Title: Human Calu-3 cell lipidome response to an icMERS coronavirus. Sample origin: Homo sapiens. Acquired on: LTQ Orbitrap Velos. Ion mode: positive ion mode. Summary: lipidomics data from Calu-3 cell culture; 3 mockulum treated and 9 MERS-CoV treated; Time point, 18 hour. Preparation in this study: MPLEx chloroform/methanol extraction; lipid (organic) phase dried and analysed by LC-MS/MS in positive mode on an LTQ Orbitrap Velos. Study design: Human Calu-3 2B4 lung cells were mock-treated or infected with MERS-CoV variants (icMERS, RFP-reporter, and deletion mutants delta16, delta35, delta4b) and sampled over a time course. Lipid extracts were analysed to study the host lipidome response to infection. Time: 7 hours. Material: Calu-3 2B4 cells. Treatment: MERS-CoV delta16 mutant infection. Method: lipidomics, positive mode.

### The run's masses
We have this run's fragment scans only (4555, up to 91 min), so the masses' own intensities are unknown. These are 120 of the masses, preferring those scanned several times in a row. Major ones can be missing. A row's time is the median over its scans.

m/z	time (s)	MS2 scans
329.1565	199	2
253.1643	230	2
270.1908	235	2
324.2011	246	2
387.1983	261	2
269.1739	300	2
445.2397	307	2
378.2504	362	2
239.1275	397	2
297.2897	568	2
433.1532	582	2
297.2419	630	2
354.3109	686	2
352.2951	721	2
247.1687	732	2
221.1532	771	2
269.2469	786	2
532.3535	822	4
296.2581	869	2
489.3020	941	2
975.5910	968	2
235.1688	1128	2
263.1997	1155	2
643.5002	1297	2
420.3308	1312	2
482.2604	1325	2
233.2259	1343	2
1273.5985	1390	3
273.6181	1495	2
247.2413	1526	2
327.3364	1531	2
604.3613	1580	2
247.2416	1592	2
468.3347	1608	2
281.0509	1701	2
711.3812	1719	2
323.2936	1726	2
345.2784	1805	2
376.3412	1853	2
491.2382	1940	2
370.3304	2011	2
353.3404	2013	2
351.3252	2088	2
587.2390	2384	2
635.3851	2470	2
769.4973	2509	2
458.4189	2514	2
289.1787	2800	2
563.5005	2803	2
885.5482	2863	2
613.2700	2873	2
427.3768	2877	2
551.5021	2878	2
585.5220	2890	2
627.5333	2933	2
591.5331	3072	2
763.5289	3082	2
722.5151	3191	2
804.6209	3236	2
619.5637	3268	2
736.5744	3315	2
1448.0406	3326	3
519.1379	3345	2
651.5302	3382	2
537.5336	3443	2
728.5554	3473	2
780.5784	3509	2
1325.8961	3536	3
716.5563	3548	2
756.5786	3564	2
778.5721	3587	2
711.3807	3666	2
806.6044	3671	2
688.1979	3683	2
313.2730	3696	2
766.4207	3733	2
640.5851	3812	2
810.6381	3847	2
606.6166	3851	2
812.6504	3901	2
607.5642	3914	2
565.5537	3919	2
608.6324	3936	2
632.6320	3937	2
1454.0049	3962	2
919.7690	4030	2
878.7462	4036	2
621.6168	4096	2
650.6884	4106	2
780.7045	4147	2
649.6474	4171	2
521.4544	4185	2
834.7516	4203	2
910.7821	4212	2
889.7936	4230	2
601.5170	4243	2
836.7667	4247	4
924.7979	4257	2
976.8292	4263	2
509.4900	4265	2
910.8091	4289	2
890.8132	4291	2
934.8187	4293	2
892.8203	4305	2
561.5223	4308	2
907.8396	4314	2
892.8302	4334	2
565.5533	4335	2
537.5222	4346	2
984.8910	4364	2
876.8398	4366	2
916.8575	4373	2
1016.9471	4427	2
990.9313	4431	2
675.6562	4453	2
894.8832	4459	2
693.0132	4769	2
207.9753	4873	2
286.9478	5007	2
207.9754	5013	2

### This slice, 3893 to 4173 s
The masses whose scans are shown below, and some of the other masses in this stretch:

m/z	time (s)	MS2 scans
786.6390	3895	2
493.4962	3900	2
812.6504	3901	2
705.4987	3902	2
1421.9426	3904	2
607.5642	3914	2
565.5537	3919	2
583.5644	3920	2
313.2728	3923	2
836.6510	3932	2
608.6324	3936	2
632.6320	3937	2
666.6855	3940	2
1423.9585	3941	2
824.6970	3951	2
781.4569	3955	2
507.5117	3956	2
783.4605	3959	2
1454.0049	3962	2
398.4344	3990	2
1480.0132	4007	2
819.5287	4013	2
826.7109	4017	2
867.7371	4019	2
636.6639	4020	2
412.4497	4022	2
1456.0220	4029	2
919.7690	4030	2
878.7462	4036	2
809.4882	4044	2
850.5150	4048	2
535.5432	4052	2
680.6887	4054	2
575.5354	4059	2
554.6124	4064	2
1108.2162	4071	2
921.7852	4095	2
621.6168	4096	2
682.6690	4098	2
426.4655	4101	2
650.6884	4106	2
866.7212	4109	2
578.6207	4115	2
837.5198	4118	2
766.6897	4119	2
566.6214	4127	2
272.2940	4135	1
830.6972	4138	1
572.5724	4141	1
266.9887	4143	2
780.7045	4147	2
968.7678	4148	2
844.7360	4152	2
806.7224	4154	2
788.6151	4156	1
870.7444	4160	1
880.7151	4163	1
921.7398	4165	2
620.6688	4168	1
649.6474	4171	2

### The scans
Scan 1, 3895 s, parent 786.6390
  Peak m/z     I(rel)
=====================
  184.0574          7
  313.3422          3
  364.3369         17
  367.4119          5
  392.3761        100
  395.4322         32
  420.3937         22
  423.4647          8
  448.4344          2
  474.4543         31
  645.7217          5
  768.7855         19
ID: Composition C45H89NO7P+; not identified further. A better scan would help confirm this. Much of the strong signal is not assigned to this ion.

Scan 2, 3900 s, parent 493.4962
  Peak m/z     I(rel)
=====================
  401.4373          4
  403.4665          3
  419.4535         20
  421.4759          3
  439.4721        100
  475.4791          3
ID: Composition C33H65O2+; not identified further. This ion alone may not settle the call. Much of the strong signal is not assigned to this ion.

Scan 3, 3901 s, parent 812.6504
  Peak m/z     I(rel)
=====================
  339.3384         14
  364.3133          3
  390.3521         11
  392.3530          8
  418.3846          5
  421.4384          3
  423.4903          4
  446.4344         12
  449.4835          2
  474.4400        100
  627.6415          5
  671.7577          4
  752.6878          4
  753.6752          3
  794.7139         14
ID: Composition C47H91NO7P+; not identified further. A better scan would help confirm this.

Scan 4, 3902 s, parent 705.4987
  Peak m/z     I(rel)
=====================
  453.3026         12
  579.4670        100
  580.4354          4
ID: Ion formula probably C45H70O4P+. A better scan would help confirm this.
Ranked candidates for C45H69O4P [M+H]+: 5% tris(4-nonylphenyl) phosphate, CCCCCCCCCc1ccc(OP(=O)(Oc2ccc(CCCCCCCCC)cc2)Oc2ccc(CCCCCCCCC)cc2)cc1; 5% tris(2-nonylphenyl) phosphate, CCCCCCCCCc1ccccc1OP(=O)(Oc1ccccc1CCCCCCCCC)Oc1ccccc1CCCCCCCCC; 90% something else

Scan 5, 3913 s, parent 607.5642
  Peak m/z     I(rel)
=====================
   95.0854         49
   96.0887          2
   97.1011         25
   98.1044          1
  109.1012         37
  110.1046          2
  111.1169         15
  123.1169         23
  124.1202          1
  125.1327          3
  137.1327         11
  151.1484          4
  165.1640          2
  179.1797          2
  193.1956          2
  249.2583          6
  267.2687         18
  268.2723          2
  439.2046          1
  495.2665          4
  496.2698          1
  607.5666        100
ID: Composition C39H75O4+; not identified further. Likely class: Glycerolipids.
Peak formulas, by exact mass: m/z 607.5666 C39H75O4+ precursor; m/z 267.2687 C18H35O+; m/z 249.2583 C18H33+; m/z 165.1640 C12H21+; m/z 151.1484 C11H19+; m/z 137.1327 C10H17+; m/z 125.1327 C9H17+; m/z 123.1169 C9H15+; m/z 111.1169 C8H15+; m/z 109.1012 C8H13+; m/z 97.1011 C7H13+; m/z 95.0854 C7H11+

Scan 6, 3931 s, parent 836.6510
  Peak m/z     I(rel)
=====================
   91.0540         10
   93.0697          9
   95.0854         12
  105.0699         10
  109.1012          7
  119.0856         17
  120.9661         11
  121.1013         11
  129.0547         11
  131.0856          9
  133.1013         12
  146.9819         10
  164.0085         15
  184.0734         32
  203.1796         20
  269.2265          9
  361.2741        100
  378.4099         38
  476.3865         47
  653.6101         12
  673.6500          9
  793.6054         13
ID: Composition C49H91NO7P+; not identified further. Likely class: Glycerophospholipids.
Peak formulas, by exact mass: m/z 673.6500 C45H85O3+; m/z 476.3865 C26H55NO4P+; m/z 378.4099 C26H52N+; m/z 361.2741 C23H37O3+; m/z 269.2265 C20H29+; m/z 203.1796 C15H23+; m/z 184.0734 C5H15NO4P+; m/z 133.1013 C10H13+; m/z 131.0856 C10H11+; m/z 129.0547 C6H9O3+; m/z 121.1013 C9H13+; m/z 119.0856 C9H11+; m/z 109.1012 C8H13+; m/z 105.0699 C8H9+; m/z 95.0854 C7H11+; m/z 93.0697 C7H9+; m/z 91.0540 C7H7+

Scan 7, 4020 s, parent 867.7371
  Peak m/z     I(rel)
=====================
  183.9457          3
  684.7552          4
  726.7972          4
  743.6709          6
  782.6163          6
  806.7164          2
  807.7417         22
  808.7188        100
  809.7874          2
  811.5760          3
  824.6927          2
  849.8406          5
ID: Composition C51H99N2O8+; not identified further. This ion alone may not settle the call.

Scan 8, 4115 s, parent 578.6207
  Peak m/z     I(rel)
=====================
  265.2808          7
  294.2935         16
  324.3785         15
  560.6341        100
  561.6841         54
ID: Likely inorganic or metal-containing ion.

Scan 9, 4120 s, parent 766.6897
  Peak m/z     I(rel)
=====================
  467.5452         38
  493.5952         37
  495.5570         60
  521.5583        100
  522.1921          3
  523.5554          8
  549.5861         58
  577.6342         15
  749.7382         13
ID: Composition C47H92NO6+; not identified further. A better scan would help confirm this.

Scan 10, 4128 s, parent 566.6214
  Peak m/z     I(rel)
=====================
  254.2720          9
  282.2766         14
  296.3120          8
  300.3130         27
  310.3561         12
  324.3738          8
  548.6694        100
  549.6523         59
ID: Composition C38H80NO+; not identified further. A better scan would help confirm this.

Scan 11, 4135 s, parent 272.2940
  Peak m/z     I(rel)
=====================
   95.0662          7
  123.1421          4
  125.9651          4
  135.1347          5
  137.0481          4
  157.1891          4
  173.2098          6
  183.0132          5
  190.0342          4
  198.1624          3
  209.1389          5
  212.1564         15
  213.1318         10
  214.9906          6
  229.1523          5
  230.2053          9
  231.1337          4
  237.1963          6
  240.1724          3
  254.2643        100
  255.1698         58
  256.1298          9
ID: Composition C17H38NO+; not identified further. A better scan would help confirm this. Much of the strong signal is not assigned to this ion.

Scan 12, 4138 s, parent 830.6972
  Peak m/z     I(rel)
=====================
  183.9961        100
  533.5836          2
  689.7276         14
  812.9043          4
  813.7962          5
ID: Ion formula probably C48H97NO7P+. A better scan would help confirm this.

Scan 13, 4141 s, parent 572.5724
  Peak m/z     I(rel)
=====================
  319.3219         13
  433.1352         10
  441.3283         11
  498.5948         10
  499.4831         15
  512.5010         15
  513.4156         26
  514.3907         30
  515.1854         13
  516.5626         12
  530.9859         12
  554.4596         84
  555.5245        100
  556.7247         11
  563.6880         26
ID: Ion formula probably C37H75NNaO+. This ion alone may not settle the call.

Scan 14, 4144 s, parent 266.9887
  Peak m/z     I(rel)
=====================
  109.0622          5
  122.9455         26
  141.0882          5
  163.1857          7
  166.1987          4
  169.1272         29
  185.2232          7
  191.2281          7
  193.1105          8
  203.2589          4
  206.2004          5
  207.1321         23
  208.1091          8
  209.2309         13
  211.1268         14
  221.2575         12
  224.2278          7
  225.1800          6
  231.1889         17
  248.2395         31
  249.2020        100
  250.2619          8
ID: Likely inorganic or metal-containing ion. A better scan would help confirm this.

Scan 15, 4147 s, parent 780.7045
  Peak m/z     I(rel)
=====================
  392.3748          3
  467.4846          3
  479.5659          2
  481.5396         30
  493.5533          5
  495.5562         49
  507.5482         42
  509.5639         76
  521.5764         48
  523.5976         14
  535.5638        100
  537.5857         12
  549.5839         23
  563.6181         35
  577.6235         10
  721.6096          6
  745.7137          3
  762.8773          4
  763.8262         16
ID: Ion formula probably C48H94NO6+.

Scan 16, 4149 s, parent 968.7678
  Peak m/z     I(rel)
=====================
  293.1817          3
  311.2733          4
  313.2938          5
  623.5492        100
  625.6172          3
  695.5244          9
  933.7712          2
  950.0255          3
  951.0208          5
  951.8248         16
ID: Ion formula probably C63H102NO6+. A better scan would help confirm this.
Peak formulas, by exact mass: m/z 695.5244 C44H71O6+

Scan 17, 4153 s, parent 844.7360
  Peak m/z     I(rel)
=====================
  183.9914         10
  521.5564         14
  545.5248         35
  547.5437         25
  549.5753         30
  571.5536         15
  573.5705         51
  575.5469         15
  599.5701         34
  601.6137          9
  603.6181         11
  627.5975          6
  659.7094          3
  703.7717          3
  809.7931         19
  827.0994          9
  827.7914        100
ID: Ion formula probably C53H98NO6+. Much of the strong signal is not assigned to this ion.

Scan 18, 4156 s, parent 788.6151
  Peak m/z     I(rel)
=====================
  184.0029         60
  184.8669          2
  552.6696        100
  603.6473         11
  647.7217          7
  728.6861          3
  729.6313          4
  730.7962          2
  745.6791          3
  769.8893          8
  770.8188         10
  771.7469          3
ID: Ion formula probably C44H87NO8P+.

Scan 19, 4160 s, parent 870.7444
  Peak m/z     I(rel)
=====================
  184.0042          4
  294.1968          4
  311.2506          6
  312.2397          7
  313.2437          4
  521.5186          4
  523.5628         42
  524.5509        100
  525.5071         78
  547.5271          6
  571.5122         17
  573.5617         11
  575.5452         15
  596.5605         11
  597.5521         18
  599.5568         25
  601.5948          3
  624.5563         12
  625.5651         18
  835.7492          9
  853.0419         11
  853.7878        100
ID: Composition C55H98NO6+; not identified further. What was isolated is the M+2 isotope of that ion.

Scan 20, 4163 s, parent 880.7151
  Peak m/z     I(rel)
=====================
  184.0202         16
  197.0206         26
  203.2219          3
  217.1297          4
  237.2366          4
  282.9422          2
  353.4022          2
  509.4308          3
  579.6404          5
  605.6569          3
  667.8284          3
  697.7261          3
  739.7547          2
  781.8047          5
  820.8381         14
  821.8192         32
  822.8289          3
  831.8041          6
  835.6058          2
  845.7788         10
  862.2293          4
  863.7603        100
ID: Ion formula probably C52H99NO7P+. A better scan would help confirm this. Much of the strong signal is not assigned to this ion.

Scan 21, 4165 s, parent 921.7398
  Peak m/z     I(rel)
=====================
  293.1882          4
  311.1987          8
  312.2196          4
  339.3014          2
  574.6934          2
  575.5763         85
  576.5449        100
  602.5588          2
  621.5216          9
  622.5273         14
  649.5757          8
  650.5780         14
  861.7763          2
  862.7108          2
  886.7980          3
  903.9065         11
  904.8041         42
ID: Ion formula probably C54H102N2O7P+. This ion alone may not settle the call.

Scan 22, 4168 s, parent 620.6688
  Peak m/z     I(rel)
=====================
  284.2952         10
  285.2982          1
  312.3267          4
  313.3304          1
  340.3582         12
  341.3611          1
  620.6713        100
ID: Ion formula probably C42H86NO+.
Peak formulas, by exact mass: m/z 620.6713 C42H86NO+ precursor; m/z 340.3582 C22H46NO+; m/z 312.3267 C20H42NO+; m/z 284.2952 C18H38NO+

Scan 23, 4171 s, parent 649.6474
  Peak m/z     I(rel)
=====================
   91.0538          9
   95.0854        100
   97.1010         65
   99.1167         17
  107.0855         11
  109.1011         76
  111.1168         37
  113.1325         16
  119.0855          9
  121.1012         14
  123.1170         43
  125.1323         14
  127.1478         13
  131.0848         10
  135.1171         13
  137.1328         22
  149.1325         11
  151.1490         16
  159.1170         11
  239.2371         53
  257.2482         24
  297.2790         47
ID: Ion formula probably C43H85O3+. This ion alone may not settle the call.
Peak formulas, by exact mass: m/z 297.2790 C19H37O2+; m/z 257.2482 C16H33O2+; m/z 239.2371 C16H31O+; m/z 159.1170 C12H15+; m/z 151.1490 C11H19+; m/z 149.1325 C11H17+; m/z 137.1328 C10H17+; m/z 135.1171 C10H15+; m/z 131.0848 C10H11+; m/z 127.1478 C9H19+; m/z 125.1323 C9H17+; m/z 123.1170 C9H15+; m/z 121.1012 C9H13+; m/z 119.0855 C9H11+; m/z 113.1325 C8H17+; m/z 111.1168 C8H15+; m/z 109.1011 C8H13+; m/z 107.0855 C8H11+; m/z 99.1167 C7H15+; m/z 97.1010 C7H13+; m/z 95.0854 C7H11+; m/z 91.0538 C7H7+

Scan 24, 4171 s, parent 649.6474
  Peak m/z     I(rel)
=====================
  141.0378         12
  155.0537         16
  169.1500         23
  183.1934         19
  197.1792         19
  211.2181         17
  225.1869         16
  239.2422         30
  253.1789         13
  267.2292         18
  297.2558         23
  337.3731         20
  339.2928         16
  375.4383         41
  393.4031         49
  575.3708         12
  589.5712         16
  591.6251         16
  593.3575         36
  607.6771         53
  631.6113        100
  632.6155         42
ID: Ion formula probably C43H85O3+. This ion alone may not settle the call.

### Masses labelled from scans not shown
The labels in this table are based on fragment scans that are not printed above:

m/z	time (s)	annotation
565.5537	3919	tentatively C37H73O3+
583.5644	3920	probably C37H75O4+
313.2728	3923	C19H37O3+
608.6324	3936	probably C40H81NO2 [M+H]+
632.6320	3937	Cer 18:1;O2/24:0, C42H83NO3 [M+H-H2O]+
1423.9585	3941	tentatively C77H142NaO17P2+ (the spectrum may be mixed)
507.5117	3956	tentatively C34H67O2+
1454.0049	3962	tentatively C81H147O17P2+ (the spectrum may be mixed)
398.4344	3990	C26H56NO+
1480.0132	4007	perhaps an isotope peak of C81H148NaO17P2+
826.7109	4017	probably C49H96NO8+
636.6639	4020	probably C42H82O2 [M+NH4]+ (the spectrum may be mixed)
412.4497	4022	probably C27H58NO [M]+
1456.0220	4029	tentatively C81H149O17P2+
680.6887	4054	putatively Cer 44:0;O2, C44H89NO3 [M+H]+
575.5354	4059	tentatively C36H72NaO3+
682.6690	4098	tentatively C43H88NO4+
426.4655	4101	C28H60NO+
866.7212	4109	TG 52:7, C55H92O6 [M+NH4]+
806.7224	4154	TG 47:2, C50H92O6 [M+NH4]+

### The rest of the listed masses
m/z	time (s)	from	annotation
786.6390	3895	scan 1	probably C45H89NO7P+ (the spectrum may be mixed)
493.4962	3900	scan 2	probably C33H65O2+ (the spectrum may be mixed)
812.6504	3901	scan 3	probably C47H91NO7P+
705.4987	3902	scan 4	tentatively C45H70O4P+
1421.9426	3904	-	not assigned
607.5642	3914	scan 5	C39H75O4+
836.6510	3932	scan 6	C49H91NO7P+
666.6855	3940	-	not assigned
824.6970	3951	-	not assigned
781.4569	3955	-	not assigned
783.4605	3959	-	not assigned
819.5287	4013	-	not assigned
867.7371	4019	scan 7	probably C51H99N2O8+
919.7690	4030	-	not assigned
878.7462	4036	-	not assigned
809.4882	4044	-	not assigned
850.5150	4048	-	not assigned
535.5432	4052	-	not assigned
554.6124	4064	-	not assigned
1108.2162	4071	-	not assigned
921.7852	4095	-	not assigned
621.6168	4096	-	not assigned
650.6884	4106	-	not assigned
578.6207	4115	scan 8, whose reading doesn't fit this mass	not assigned
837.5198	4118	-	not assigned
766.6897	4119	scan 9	probably C47H92NO6+
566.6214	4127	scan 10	probably C38H80NO+
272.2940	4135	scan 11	probably C17H38NO+ (the spectrum may be mixed)
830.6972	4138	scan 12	tentatively C48H97NO7P+
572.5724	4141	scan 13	tentatively C37H75NNaO+
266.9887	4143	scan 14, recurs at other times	probably an inorganic or metal-containing ion (perhaps background, or a peak's tail)
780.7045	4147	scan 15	tentatively C48H94NO6+
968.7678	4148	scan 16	tentatively C63H102NO6+
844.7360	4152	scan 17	tentatively C53H98NO6+ (the spectrum may be mixed)
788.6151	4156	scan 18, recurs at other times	tentatively C44H87NO8P+ (perhaps background, or a peak's tail)
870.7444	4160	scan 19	perhaps an isotope peak of C55H98NO6+
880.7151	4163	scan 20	tentatively C52H99NO7P+ (the spectrum may be mixed)
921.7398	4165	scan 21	tentatively C54H102N2O7P+
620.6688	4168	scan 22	tentatively C42H86NO+
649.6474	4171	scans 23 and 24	tentatively C43H85O3+